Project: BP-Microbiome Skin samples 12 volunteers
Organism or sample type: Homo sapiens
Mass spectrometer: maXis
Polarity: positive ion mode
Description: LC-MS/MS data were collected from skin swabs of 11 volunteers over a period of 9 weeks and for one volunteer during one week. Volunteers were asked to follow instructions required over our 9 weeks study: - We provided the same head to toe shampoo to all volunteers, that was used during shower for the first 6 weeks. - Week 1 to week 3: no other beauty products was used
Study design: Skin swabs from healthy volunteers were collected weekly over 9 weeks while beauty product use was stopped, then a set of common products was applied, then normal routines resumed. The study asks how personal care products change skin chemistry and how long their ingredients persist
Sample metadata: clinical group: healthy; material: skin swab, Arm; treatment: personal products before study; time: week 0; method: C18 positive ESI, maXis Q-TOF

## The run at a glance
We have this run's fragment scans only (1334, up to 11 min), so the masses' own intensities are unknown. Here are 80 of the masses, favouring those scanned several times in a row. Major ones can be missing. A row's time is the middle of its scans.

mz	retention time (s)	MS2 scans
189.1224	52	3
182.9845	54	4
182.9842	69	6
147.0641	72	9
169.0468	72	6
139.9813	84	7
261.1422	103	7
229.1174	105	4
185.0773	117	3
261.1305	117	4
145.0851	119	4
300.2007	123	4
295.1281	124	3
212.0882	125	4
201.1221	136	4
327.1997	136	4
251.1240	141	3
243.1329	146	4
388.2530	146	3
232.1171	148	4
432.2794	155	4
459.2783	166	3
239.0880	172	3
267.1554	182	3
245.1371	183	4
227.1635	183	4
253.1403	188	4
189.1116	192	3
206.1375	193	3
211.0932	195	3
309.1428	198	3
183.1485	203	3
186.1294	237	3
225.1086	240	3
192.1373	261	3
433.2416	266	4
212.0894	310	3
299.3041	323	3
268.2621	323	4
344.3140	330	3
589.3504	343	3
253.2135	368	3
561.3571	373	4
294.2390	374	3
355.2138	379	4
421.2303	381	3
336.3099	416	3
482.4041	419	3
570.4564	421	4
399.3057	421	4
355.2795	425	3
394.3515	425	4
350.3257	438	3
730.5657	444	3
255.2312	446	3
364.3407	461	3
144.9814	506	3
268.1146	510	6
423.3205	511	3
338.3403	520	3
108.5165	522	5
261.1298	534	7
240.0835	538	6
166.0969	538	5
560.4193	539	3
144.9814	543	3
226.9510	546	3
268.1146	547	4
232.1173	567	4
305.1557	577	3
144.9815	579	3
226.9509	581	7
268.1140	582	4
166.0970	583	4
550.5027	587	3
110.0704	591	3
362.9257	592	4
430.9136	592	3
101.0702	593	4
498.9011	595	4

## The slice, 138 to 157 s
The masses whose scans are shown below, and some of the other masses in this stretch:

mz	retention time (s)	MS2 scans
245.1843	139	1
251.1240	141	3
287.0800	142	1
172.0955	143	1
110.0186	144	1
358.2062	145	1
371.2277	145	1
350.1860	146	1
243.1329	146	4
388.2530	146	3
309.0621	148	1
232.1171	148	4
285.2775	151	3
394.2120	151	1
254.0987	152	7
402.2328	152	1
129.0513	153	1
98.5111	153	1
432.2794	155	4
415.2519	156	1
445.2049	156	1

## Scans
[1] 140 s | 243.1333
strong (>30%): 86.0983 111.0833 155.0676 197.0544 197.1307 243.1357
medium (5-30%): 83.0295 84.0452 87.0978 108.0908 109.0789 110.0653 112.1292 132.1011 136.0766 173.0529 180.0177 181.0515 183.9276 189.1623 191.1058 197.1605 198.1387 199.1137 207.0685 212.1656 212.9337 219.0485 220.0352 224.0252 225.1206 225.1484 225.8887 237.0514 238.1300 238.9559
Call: The ion is C11H19N2O4+. This scan alone may not settle the call. Some main peaks are unassigned, so the spectrum may be mixed.

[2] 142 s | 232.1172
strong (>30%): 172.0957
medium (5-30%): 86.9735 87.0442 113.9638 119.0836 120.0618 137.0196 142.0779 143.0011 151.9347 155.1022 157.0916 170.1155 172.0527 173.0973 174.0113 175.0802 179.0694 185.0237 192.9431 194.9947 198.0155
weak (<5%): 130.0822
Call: Best ion formula, uncertain: C10H18NO5+. This scan alone may not settle the call. Some main peaks are unassigned, so the spectrum may be mixed.

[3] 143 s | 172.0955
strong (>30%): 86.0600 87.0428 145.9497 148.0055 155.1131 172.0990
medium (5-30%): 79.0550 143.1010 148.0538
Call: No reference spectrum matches. Formula: undetermined. Fragments with one fitting formula: 87.0428 C4H7O2+, 86.0600 C4H8NO+.

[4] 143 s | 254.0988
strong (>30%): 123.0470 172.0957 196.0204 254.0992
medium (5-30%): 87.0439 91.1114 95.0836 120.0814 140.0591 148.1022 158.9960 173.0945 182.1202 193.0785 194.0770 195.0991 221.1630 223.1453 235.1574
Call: Best ion formula, uncertain: C10H17NNaO5+. Another ion of the same compound would help confirm this.

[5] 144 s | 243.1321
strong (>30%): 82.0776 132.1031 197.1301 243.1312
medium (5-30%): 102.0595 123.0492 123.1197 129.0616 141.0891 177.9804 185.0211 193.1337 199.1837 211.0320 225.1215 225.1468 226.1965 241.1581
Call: The ion is C11H19N2O4+. This scan alone may not settle the call.

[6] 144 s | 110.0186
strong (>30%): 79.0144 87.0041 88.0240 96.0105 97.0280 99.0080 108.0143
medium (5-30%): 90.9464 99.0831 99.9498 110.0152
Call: Likely inorganic or metal-containing ion. This scan alone may not settle the call. Estimated probability 0.80.

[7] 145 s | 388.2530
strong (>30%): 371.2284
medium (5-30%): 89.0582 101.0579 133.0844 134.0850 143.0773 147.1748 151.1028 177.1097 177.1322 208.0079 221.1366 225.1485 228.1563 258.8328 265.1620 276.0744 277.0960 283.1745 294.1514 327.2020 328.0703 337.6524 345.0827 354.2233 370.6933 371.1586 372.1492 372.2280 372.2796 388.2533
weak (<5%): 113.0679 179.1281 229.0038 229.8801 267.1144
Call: Likely Octaethylene glycol, OCCOCCOCCOCCOCCOCCOCCOCCO (C16H34O9, [M+NH4]+). This scan alone may not settle the call. Estimated probability 0.78.
Structure candidates for C16H34O9 [M+NH4]+, most likely first:
- Octaethylene glycol, OCCOCCOCCOCCOCCOCCOCCOCCO: 78%
- something else: 22%
Assigned peaks:
- m/z 388.2533 C16H38NO9+ precursor
- m/z 371.2284 C16H35O9+ loss of NH3
- m/z 327.2020 C14H31O8+ loss of C2H7NO
- m/z 283.1745 C12H27O7+ loss of C4H11NO2
- m/z 225.1485 C13H21O3+
- m/z 179.1281 C8H19O4+
- m/z 133.0844 C6H13O3+
- m/z 89.0582 C4H9O2+

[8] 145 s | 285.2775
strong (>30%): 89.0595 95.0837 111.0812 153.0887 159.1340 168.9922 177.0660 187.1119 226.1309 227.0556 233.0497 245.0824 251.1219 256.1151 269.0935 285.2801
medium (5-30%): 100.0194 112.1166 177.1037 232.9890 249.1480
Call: The ion is C18H37O2+. This scan alone may not settle the call. Some main peaks are unassigned, so the spectrum may be mixed.

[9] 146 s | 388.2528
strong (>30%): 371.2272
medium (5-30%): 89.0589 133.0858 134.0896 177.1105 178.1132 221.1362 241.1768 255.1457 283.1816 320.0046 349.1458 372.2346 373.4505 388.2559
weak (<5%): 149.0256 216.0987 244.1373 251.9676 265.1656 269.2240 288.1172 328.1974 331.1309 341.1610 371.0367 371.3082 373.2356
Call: Likely Octaethylene glycol, OCCOCCOCCOCCOCCOCCOCCOCCO (C16H34O9, [M+NH4]+). This scan alone may not settle the call. Estimated probability 0.78.
Structure candidates for C16H34O9 [M+NH4]+, most likely first:
- Octaethylene glycol, OCCOCCOCCOCCOCCOCCOCCOCCO: 78%
- something else: 22%
Assigned peaks:
- m/z 388.2559 C16H38NO9+ precursor
- m/z 371.2272 C16H35O9+ loss of NH3
- m/z 328.1974 C13H30NO8+ loss of C3H8O
- m/z 177.1105 C8H17O4+
- m/z 133.0858 C6H13O3+
- m/z 89.0589 C4H9O2+

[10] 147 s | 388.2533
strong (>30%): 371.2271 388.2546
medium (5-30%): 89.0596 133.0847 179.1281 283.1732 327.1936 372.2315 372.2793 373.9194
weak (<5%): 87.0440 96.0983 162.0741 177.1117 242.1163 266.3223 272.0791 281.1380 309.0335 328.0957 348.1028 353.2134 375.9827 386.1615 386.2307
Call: Likely Octaethylene glycol, OCCOCCOCCOCCOCCOCCOCCOCCO (C16H34O9, [M+NH4]+). This scan alone may not settle the call. Estimated probability 0.78.
Structure candidates for C16H34O9 [M+NH4]+, most likely first:
- Octaethylene glycol, OCCOCCOCCOCCOCCOCCOCCOCCO: 78%
- something else: 22%
Assigned peaks:
- m/z 388.2546 C16H38NO9+ precursor
- m/z 371.2271 C16H35O9+ loss of NH3
- m/z 353.2134 C16H33O8+ loss of H2O + NH3
- m/z 283.1732 C12H27O7+ loss of C4H11NO2
- m/z 179.1281 C8H19O4+
- m/z 177.1117 C8H17O4+
- m/z 133.0847 C6H13O3+
- m/z 89.0596 C4H9O2+
- m/z 87.0440 C4H7O2+

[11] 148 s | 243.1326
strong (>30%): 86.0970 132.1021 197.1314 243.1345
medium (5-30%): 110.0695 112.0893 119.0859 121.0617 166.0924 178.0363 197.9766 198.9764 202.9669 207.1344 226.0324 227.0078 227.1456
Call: The ion is C11H19N2O4+. This scan alone may not settle the call.

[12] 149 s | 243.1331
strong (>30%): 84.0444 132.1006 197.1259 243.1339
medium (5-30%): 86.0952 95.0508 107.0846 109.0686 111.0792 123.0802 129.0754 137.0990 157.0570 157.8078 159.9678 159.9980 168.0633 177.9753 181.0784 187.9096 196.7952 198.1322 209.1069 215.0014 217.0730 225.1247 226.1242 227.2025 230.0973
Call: Ion C11H19N2O4+, likely [M+H]+ of C11H18N2O4; structure open.

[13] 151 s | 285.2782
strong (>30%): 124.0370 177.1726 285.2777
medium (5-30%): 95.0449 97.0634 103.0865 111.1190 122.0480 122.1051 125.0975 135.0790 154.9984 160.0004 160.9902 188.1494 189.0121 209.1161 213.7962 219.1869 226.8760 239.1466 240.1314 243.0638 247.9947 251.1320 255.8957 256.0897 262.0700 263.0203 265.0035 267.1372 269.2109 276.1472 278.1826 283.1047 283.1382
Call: Best ion formula, uncertain: C18H37O2+. This scan alone may not settle the call. Some main peaks are unassigned, so the spectrum may be mixed.

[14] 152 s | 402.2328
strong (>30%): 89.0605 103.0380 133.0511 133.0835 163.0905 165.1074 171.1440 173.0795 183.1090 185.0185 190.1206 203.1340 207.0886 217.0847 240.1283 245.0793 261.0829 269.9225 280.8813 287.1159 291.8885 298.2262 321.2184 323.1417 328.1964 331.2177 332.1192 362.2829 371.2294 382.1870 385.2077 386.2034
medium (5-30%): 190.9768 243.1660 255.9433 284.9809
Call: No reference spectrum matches. Formula: undetermined. Mass differences fit NH3 to 385.2077. Fragments with one fitting formula: 103.0380 C4H7O3+, 89.0605 C4H9O2+.

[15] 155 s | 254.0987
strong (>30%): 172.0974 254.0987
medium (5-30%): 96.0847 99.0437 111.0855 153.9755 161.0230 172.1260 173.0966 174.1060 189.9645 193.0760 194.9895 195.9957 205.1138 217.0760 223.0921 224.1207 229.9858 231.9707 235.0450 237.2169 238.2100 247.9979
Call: Ion C10H17NNaO5+, likely [M+Na]+ of C10H17NO5; structure open. Another ion of the same compound would help confirm this. Estimated probability 0.76.
Assigned peaks:
- m/z 254.0987 C10H17NNaO5+ precursor
- m/z 172.0974 C8H14NO3+ loss of C2H3NaO2
- m/z 153.9755 C3HNNaO5+ loss of C7H16
- m/z 99.0437 C5H7O2+ loss of C5H10NNaO3

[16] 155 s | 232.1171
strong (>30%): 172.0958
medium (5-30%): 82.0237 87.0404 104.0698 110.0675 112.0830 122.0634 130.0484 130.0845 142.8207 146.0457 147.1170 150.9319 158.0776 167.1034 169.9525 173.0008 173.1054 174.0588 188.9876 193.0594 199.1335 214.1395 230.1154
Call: Best ion formula, uncertain: C10H18NO5+. Estimated probability 0.61.
Assigned peaks:
- m/z 172.0958 C8H14NO3+ loss of C2H4O2
- m/z 146.0457 C5H8NO4+ loss of C5H10O
- m/z 130.0484 C5H8NO3+ loss of C5H10O2
- m/z 104.0698 C4H10NO2+ loss of C6H8O3

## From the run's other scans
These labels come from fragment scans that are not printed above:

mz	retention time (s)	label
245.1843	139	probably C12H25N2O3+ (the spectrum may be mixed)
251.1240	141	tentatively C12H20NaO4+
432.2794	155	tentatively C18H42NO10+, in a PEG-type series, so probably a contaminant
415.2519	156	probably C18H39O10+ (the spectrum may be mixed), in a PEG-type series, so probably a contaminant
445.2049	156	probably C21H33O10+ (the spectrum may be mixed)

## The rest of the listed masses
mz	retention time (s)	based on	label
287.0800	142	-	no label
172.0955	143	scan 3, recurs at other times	no label (perhaps background, or a peak's tail)
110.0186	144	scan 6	probably an inorganic or metal-containing ion
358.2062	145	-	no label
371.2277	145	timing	probably [M+H]+ of the molecule that gives 388.2530 (likely Octaethylene glycol), usually a lab contaminant
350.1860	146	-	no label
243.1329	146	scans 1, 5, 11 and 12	probably C11H18N2O4 [M+H]+
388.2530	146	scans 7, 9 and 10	likely Octaethylene glycol, C16H34O9 [M+NH4]+, usually a lab contaminant
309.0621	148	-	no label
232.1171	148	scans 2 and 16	tentatively C10H18NO5+ (the spectrum may be mixed)
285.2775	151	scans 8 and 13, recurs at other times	probably C18H37O2+ (the spectrum may be mixed) (perhaps background, or a peak's tail)
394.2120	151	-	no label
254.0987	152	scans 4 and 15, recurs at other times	probably C10H17NO5 [M+Na]+ (perhaps background, or a peak's tail)
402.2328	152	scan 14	no label
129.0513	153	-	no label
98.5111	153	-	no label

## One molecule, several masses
- At 146 s, 2 masses probably come from one molecule, likely Octaethylene glycol (C16H34O9), usually a lab contaminant: 388.2530 [M+NH4]+ and 371.2277 [M+H]+.